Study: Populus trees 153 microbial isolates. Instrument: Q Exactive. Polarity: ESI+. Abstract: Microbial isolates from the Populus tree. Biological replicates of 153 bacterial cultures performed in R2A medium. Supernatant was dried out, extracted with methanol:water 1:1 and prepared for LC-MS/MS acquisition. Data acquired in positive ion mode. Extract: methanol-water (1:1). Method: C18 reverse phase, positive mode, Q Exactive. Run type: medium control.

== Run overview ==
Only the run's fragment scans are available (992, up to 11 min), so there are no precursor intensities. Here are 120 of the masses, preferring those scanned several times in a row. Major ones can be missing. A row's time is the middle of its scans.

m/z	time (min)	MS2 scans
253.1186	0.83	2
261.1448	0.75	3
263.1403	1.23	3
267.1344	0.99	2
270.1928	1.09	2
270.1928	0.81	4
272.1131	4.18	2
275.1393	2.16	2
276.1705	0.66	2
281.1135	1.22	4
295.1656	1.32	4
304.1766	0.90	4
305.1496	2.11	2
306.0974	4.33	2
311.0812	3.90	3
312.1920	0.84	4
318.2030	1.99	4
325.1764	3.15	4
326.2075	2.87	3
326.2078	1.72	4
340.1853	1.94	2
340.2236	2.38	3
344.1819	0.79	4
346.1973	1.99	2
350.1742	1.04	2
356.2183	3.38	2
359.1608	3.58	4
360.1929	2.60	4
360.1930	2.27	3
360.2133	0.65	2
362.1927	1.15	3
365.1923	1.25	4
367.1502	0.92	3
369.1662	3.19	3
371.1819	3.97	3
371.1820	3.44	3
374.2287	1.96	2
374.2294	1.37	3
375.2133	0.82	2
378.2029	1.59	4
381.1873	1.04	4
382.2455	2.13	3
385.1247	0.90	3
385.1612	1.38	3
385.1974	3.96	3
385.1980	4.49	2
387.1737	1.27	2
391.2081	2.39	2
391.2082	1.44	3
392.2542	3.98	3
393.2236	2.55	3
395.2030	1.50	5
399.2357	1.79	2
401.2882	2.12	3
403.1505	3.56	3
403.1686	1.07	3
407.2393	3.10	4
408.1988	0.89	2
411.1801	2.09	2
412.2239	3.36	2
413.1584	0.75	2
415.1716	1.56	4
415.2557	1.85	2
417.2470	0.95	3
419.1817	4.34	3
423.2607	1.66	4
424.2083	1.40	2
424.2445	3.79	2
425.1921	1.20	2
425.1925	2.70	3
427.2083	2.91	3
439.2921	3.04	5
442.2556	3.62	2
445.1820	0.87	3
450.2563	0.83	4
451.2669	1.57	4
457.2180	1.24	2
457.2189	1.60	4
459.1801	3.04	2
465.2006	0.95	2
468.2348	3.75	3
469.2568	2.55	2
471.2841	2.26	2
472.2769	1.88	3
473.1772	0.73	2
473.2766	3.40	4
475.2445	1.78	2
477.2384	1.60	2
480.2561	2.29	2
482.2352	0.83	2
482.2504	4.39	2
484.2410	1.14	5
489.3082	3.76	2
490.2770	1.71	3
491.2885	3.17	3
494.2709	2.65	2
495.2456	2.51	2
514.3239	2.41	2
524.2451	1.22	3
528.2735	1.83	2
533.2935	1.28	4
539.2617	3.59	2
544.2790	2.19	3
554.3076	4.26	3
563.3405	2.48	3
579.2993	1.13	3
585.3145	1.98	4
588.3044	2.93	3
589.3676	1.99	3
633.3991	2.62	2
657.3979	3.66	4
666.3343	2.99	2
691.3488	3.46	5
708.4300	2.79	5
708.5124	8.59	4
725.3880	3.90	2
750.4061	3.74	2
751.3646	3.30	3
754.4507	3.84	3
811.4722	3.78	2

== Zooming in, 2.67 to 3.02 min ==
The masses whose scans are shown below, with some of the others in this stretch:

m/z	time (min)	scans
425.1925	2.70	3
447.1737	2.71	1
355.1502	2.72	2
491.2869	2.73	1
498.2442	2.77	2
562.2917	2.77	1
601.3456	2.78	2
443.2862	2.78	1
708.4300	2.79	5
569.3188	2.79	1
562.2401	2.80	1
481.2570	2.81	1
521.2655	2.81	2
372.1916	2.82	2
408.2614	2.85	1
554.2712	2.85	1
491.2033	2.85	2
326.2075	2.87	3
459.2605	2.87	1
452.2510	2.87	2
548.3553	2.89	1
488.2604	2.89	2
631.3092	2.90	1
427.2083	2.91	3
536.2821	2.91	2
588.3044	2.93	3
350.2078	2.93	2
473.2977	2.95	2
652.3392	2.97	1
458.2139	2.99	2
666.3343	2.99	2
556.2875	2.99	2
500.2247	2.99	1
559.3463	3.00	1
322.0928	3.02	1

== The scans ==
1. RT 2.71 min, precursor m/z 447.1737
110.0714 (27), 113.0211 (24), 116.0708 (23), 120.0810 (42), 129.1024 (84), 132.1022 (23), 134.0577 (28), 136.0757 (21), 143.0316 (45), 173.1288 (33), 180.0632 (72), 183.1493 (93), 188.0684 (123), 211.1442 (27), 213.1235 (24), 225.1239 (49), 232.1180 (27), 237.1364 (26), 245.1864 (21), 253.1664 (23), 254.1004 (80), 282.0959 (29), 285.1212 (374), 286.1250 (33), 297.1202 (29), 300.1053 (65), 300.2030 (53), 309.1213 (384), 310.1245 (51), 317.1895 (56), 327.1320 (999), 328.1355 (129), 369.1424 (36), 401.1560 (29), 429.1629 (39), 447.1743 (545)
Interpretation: C20H28N2NaO8+; most likely C20H28N2O8 as [M+Na]+. No structure assigned. Likely class: Carboxylic acids and derivatives.
Annotated peaks:
  143.0316 = C4H8NaO4+
  180.0632 = C7H11NNaO3+
  183.1493 = C10H19N2O+
  188.0684 = C9H11NNaO2+
  225.1239 = C11H17N2O3+
  254.1004 = C10H17NNaO5+
  285.1212 = C14H18N2NaO3+
  300.1053 = C11H19NNaO7+
  309.1213 = C16H18N2NaO3+
  327.1320 = C16H20N2NaO4+
  447.1743 = C20H28N2NaO8+ precursor

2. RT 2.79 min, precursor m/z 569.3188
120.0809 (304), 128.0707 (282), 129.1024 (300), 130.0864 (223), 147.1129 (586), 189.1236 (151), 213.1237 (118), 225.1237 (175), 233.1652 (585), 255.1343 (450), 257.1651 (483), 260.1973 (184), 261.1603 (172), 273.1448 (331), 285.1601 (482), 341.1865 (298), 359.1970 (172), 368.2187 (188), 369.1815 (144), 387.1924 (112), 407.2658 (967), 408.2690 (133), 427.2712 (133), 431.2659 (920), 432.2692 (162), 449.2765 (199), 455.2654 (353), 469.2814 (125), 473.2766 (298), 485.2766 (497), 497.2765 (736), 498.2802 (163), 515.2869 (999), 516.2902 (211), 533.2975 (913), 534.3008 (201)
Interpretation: C27H45N4O9+; most likely C27H44N4O9 as [M+H]+. No structure assigned.
Annotated peaks:
  128.0707 = C6H10NO2+
  130.0864 = C6H12NO2+
  147.1129 = C6H15N2O2+
  189.1236 = C8H17N2O3+
  213.1237 = C10H17N2O3+
  225.1237 = C11H17N2O3+
  233.1652 = C14H21N2O+
  255.1343 = C12H19N2O4+
  257.1651 = C16H21N2O+
  260.1973 = C12H26N3O3+
  261.1603 = C15H21N2O2+
  273.1448 = C12H21N2O5+
  285.1601 = C17H21N2O2+
  359.1970 = C20H27N2O4+
  368.2187 = C18H30N3O5+
  407.2658 = C21H35N4O4+
  427.2712 = C24H35N4O3+
  515.2869 = C27H39N4O6+
  533.2975 = C27H41N4O7+

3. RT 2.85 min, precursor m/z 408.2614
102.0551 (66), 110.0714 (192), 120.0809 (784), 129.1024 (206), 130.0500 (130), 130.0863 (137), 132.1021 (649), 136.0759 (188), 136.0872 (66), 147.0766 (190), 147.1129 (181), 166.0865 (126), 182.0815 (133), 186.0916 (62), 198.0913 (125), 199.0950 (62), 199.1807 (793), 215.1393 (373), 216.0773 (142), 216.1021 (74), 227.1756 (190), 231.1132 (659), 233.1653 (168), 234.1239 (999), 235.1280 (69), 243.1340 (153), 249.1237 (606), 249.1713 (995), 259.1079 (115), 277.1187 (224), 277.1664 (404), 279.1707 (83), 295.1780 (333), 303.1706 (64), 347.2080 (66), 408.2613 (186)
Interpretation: C20H34N5O4+; most likely C20H33N5O4 as [M+H]+. No structure assigned. A better scan would help confirm this.
Annotated peaks:
  102.0551 = C4H8NO2+
  110.0714 = C5H8N3+
  130.0500 = C5H8NO3+
  130.0863 = C6H12NO2+
  132.1021 = C6H14NO2+
  136.0759 = C8H10NO+
  136.0872 = C7H10N3+
  147.0766 = C5H11N2O3+
  147.1129 = C6H15N2O2+
  166.0865 = C9H12NO2+
  182.0815 = C9H12NO3+
  186.0916 = C12H12NO+
  198.0913 = C13H12NO+
  199.1807 = C11H23N2O+
  215.1393 = C10H19N2O3+
  216.0773 = C11H10N3O2+
  216.1021 = C13H14NO2+
  227.1756 = C12H23N2O2+
  231.1132 = C13H15N2O2+
  233.1653 = C14H21N2O+
  234.1239 = C12H16N3O2+
  243.1340 = C11H19N2O4+
  249.1237 = C13H17N2O3+
  249.1713 = C13H21N4O+
  277.1187 = C14H17N2O4+
  277.1664 = C14H21N4O2+
  295.1780 = C16H25NO4+•
  303.1706 = C17H23N2O3+
  347.2080 = C18H27N4O3+
  408.2613 = C20H34N5O4+ precursor

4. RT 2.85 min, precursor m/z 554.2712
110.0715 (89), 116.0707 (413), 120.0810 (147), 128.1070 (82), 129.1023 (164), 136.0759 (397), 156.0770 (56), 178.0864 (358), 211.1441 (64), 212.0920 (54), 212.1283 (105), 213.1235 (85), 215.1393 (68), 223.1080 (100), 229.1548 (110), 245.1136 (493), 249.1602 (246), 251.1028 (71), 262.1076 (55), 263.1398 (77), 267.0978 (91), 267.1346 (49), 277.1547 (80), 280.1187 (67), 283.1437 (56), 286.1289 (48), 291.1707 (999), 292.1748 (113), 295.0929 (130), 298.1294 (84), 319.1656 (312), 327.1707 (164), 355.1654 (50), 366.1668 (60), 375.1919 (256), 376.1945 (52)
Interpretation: Low-mass fragments fit 156.0770 C6H10N3O2+, 136.0759 C8H10NO+, 128.1070 C7H14NO+, 116.0707 C5H10NO2+, 110.0715 C5H8N3+. Often a marker: 136.0759 (tyrosine immonium); isomers are possible. Formula candidates: C26H40N3O10+ 0.38. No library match.

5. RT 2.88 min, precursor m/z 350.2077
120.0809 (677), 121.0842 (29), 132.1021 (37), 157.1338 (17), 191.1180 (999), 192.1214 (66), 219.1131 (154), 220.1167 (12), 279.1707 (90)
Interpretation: Tentatively Ala-Phe-Leu, CC(C)CC(NC(=O)C(Cc1ccccc1)NC(=O)C(C)N)C(=O)O or a related isomer (C18H27N3O4, [M+H]+).
Ranked candidates for C18H27N3O4 [M+H]+:
  Ala-Phe-Leu, CC(C)CC(NC(=O)C(Cc1ccccc1)NC(=O)C(C)N)C(=O)O 0.11
  Ala-Phe-Ile, CCC(C)C(NC(=O)C(Cc1ccccc1)NC(=O)C(C)N)C(=O)O 0.06
  other 0.83
Annotated peaks:
  191.1180 = C11H15N2O+
  219.1131 = C12H15N2O2+
  279.1707 = C15H23N2O3+

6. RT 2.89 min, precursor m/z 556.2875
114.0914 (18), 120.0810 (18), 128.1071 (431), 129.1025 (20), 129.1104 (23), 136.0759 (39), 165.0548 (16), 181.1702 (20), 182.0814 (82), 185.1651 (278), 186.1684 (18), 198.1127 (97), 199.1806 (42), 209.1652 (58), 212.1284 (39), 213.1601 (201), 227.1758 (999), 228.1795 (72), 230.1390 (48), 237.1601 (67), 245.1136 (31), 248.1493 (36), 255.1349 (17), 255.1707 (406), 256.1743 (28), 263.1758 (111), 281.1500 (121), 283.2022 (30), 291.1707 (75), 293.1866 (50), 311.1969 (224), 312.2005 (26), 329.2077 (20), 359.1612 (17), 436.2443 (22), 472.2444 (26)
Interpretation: Low-mass fragments fit 128.1071 C7H14NO+. Formula candidates: C27H46N3O5S2+ 0.09. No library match.

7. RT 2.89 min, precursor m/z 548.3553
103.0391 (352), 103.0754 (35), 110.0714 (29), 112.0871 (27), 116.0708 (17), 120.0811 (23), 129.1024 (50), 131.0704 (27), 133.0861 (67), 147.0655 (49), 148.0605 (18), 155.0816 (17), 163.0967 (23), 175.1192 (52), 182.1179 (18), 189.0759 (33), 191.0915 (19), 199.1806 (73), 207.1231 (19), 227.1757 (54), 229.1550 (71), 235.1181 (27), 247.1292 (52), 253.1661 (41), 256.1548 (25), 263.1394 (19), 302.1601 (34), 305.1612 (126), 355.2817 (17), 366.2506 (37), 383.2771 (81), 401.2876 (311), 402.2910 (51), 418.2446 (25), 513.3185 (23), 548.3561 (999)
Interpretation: C27H46N7O5+; most likely C27H45N7O5 as [M+H]+. No structure assigned.
Annotated peaks:
  103.0391 = C4H7O3+
  103.0754 = C5H11O2+
  110.0714 = C5H8N3+
  112.0871 = C5H10N3+
  116.0708 = C5H10NO2+
  131.0704 = C6H11O3+
  147.0655 = C6H11O4+
  148.0605 = C5H10NO4+
  155.0816 = C7H11N2O2+
  163.0967 = C7H15O4+
  175.1192 = C6H15N4O2+
  182.1179 = C10H16NO2+
  189.0759 = C8H13O5+
  191.0915 = C8H15O5+
  199.1806 = C11H23N2O+
  207.1231 = C9H19O5+
  227.1757 = C12H23N2O2+
  229.1550 = C11H21N2O3+
  247.1292 = C10H19N2O5+
  253.1661 = C12H21N4O2+
  256.1548 = C13H22NO4+
  263.1394 = C14H19N2O3+
  305.1612 = C15H21N4O3+
  355.2817 = C17H35N6O2+
  366.2506 = C18H32N5O3+
  383.2771 = C18H35N6O3+
  401.2876 = C18H37N6O4+
  418.2446 = C21H32N5O4+
  513.3185 = C27H41N6O4+
  548.3561 = C27H46N7O5+ precursor

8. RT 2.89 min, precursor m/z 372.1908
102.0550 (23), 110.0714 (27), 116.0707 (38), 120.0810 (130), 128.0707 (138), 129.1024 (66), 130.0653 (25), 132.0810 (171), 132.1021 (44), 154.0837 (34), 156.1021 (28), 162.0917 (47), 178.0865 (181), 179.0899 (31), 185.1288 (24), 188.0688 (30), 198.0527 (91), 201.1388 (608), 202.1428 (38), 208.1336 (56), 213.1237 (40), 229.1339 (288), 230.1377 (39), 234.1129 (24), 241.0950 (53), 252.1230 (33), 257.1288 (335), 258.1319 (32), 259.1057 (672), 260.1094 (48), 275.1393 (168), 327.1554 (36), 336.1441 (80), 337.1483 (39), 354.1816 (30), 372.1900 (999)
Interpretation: C20H26N3O4+; most likely C20H25N3O4 as [M+H]+. No structure assigned. Likely class: Carboxylic acids and derivatives. A better scan would help confirm this.
Annotated peaks:
  110.0714 = C5H8N3+
  116.0707 = C5H10NO2+
  128.0707 = C6H10NO2+
  132.0810 = C9H10N+
  132.1021 = C6H14NO2+
  156.1021 = C8H14NO2+
  162.0917 = C10H12NO+
  178.0865 = C10H12NO2+
  201.1388 = C13H17N2+
  208.1336 = C12H18NO2+
  213.1237 = C10H17N2O3+
  229.1339 = C14H17N2O+
  252.1230 = C13H18NO4+
  257.1288 = C15H17N2O2+
  275.1393 = C15H19N2O3+
  354.1816 = C20H24N3O3+
  372.1900 = C20H26N3O4+ precursor

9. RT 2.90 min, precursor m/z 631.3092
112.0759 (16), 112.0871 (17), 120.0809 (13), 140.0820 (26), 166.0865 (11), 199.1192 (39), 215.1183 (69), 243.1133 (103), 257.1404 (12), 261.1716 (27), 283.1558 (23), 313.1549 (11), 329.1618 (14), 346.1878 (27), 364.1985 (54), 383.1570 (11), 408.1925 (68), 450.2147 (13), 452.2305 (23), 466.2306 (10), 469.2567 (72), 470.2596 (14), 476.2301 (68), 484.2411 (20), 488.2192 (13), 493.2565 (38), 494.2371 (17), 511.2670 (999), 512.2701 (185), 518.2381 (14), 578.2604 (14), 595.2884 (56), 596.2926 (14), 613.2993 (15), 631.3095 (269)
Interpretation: Tentative composition C30H43N6O9+.
Annotated peaks:
  215.1183 = C13H15N2O+
  243.1133 = C14H15N2O2+
  364.1985 = C17H26N5O4+
  408.1925 = C23H26N3O4+
  469.2567 = C24H33N6O4+
  476.2301 = C25H34NO8+
  595.2884 = C30H39N6O7+
  631.3095 = C30H43N6O9+ precursor

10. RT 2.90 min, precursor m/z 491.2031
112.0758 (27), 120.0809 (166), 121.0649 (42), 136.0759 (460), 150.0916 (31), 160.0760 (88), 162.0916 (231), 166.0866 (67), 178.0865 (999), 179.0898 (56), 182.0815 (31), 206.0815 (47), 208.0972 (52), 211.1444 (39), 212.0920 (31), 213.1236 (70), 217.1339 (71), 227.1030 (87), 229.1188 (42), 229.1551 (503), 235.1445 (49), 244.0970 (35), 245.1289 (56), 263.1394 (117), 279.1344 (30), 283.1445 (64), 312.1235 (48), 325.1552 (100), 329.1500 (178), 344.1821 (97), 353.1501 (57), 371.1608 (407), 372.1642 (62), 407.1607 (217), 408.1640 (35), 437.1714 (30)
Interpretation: C24H31N2O9+; most likely C24H30N2O9 as [M+H]+. No structure assigned.
Annotated peaks:
  121.0649 = C8H9O+
  136.0759 = C8H10NO+
  160.0760 = C10H10NO+
  162.0916 = C10H12NO+
  166.0866 = C9H12NO2+
  178.0865 = C10H12NO2+
  206.0815 = C11H12NO3+
  208.0972 = C11H14NO3+
  213.1236 = C10H17N2O3+
  217.1339 = C13H17N2O+
  227.1030 = C10H15N2O4+
  229.1188 = C10H17N2O4+
  229.1551 = C11H21N2O3+
  235.1445 = C13H19N2O2+
  245.1289 = C14H17N2O2+
  263.1394 = C14H19N2O3+
  283.1445 = C17H19N2O2+
  312.1235 = C18H18NO4+
  325.1552 = C19H21N2O3+
  329.1500 = C18H21N2O4+
  353.1501 = C20H21N2O4+
  371.1608 = C20H23N2O5+
  407.1607 = C23H23N2O5+

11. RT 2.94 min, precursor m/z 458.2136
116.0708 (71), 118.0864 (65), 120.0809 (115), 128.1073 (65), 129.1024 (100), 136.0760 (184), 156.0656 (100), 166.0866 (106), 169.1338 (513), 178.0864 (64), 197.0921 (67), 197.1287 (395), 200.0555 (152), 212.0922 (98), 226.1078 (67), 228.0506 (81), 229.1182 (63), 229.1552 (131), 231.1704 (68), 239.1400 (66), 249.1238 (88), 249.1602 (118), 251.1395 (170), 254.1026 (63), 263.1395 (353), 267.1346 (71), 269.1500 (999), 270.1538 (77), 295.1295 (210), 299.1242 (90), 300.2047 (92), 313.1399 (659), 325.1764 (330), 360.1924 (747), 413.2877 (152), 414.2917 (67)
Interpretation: C20H32N3O9+; most likely C20H31N3O9 as [M+H]+. No structure assigned.
Annotated peaks:
  116.0708 = C5H10NO2+
  118.0864 = C5H12NO2+
  128.1073 = C7H14NO+
  136.0760 = C8H10NO+
  156.0656 = C7H10NO3+
  166.0866 = C9H12NO2+
  169.1338 = C9H17N2O+
  178.0864 = C10H12NO2+
  197.0921 = C9H13N2O3+
  197.1287 = C10H17N2O2+
  200.0555 = C8H10NO5+
  212.0922 = C10H14NO4+
  226.1078 = C11H16NO4+
  228.0506 = C9H10NO6+
  229.1182 = C10H17N2O4+
  229.1552 = C11H21N2O3+
  231.1704 = C11H23N2O3+
  239.1400 = C12H19N2O3+
  249.1238 = C13H17N2O3+
  249.1602 = C14H21N2O2+
  251.1395 = C13H19N2O3+
  254.1026 = C12H16NO5+
  263.1395 = C14H19N2O3+
  267.1346 = C13H19N2O4+
  269.1500 = C13H21N2O4+
  295.1295 = C14H19N2O5+
  299.1242 = C13H19N2O6+
  313.1399 = C14H21N2O6+
  325.1764 = C16H25N2O5+
  360.1924 = C19H26N3O4+

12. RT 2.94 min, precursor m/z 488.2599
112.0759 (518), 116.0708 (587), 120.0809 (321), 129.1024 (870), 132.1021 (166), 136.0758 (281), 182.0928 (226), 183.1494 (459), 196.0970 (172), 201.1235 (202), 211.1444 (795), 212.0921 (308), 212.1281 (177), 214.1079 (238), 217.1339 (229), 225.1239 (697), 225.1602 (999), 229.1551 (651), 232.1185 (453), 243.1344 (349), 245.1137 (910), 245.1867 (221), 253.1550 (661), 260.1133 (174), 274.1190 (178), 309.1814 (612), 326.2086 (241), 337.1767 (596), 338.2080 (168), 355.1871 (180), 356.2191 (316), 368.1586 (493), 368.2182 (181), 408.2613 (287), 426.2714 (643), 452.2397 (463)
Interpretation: C22H38N3O9+; most likely C22H37N3O9 as [M+H]+. No structure assigned.
Annotated peaks:
  112.0759 = C6H10NO+
  116.0708 = C5H10NO2+
  132.1021 = C6H14NO2+
  136.0758 = C8H10NO+
  182.0928 = C8H12N3O2+
  183.1494 = C10H19N2O+
  196.0970 = C10H14NO3+
  201.1235 = C9H17N2O3+
  211.1444 = C11H19N2O2+
  212.0921 = C10H14NO4+
  212.1281 = C11H18NO3+
  214.1079 = C10H16NO4+
  217.1339 = C13H17N2O+
  225.1239 = C11H17N2O3+
  225.1602 = C12H21N2O2+
  229.1551 = C11H21N2O3+
  232.1185 = C10H18NO5+
  243.1344 = C11H19N2O4+
  245.1137 = C10H17N2O5+
  245.1867 = C12H25N2O3+
  253.1550 = C13H21N2O3+
  260.1133 = C11H18NO6+
  309.1814 = C16H25N2O4+
  326.2086 = C16H28N3O4+
  337.1767 = C17H25N2O5+
  338.2080 = C17H28N3O4+
  355.1871 = C17H27N2O6+
  356.2191 = C17H30N3O5+
  368.1586 = C17H24N2O7+•
  368.2182 = C18H30N3O5+
  452.2397 = C22H34N3O7+

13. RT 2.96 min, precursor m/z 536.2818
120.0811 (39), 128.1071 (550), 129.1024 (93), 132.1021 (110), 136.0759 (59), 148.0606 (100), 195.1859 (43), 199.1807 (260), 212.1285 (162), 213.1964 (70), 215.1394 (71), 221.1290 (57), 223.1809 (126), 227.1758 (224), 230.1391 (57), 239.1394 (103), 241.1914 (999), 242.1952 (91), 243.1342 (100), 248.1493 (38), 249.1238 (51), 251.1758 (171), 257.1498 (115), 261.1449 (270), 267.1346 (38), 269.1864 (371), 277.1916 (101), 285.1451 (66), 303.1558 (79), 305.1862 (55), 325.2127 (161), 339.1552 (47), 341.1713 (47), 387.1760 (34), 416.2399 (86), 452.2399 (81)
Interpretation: Tentative composition C23H42N3O11+. A better scan would help confirm this.
Annotated peaks:
  128.1071 = C7H14NO+
  132.1021 = C6H14NO2+
  136.0759 = C8H10NO+
  148.0606 = C5H10NO4+
  195.1859 = C12H23N2+
  199.1807 = C11H23N2O+
  212.1285 = C11H18NO3+
  213.1964 = C12H25N2O+
  215.1394 = C10H19N2O3+
  221.1290 = C12H17N2O2+
  223.1809 = C13H23N2O+
  227.1758 = C12H23N2O2+
  230.1391 = C11H20NO4+
  239.1394 = C12H19N2O3+
  241.1914 = C13H25N2O2+
  243.1342 = C11H19N2O4+
  249.1238 = C13H17N2O3+
  251.1758 = C14H23N2O2+
  257.1498 = C12H21N2O4+
  261.1449 = C11H21N2O5+
  269.1864 = C14H25N2O3+
  277.1916 = C16H25N2O2+
  285.1451 = C13H21N2O5+
  303.1558 = C13H23N2O6+
  325.2127 = C17H29N2O4+
  341.1713 = C16H25N2O6+
  416.2399 = C19H34N3O7+
  452.2399 = C22H34N3O7+

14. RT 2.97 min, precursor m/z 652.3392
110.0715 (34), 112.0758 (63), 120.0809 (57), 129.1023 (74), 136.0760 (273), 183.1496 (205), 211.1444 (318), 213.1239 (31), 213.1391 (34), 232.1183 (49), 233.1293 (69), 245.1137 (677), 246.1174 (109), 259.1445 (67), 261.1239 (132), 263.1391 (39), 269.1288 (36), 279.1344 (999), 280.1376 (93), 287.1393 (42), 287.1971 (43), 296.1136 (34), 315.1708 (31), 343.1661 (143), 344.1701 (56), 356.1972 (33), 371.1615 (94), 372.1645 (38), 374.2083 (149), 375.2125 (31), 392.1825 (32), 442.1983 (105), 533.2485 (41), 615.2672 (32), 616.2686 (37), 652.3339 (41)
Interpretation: Low-mass fragments fit 136.0760 C8H10NO+, 112.0758 C6H10NO+. Often a marker: 136.0760 (tyrosine immonium); isomers are possible. No confident formula. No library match.

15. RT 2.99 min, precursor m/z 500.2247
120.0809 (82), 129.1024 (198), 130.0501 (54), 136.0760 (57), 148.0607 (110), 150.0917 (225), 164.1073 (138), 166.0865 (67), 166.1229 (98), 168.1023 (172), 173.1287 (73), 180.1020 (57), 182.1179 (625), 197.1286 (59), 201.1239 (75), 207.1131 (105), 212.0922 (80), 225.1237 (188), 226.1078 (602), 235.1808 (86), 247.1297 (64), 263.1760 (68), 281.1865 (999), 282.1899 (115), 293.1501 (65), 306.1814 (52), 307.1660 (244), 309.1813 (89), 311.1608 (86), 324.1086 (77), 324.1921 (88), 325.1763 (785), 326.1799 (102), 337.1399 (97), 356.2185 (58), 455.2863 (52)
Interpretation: Low-mass fragments fit 173.1287 C8H17N2O2+, 168.1023 C9H14NO2+, 166.1229 C10H16NO+, 164.1073 C10H14NO+, 150.0917 C9H12NO+, 148.0607 C5H10NO4+, 136.0760 C8H10NO+, 130.0501 C5H8NO3+. Formula candidates: C22H34N3O10+ 0.15. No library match.

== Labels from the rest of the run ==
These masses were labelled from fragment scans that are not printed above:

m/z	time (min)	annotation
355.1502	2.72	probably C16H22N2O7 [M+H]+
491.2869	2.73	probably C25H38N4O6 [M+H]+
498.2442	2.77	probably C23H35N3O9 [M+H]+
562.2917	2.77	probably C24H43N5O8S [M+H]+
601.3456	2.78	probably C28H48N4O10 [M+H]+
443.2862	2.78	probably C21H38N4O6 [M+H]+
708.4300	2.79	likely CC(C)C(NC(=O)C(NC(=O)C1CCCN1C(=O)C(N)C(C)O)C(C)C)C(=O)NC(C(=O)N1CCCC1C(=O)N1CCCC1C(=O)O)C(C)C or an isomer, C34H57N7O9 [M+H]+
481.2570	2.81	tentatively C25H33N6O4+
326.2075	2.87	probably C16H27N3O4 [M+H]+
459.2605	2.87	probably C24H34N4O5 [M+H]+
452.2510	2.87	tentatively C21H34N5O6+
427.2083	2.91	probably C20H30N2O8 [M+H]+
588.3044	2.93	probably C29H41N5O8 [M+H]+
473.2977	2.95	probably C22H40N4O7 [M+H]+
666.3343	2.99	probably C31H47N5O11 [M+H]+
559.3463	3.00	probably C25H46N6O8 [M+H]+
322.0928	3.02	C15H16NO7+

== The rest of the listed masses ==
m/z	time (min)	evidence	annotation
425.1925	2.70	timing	probably [M+H]+ of the molecule that gives 447.1737 (C20H28N2O8)
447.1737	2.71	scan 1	probably C20H28N2O8 [M+Na]+
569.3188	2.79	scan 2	probably C27H44N4O9 [M+H]+
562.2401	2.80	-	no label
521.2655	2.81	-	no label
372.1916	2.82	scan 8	probably C20H25N3O4 [M+H]+
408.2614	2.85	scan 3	probably C20H33N5O4 [M+H]+
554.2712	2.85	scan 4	no label
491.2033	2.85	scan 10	probably C24H30N2O9 [M+H]+
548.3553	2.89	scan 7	probably C27H45N7O5 [M+H]+
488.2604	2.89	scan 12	probably C22H37N3O9 [M+H]+
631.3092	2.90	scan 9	tentatively C30H43N6O9+
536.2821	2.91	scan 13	tentatively C23H42N3O11+
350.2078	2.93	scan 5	tentatively Ala-Phe-Leu or an isomer, C18H27N3O4 [M+H]+
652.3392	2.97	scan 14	no label
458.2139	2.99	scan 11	probably C20H31N3O9 [M+H]+
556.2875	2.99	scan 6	no label
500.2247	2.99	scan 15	no label

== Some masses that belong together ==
- At 2.71 min, 2 masses probably come from one molecule, C20H28N2O8: 447.1737 [M+Na]+ and 425.1925 [M+H]+.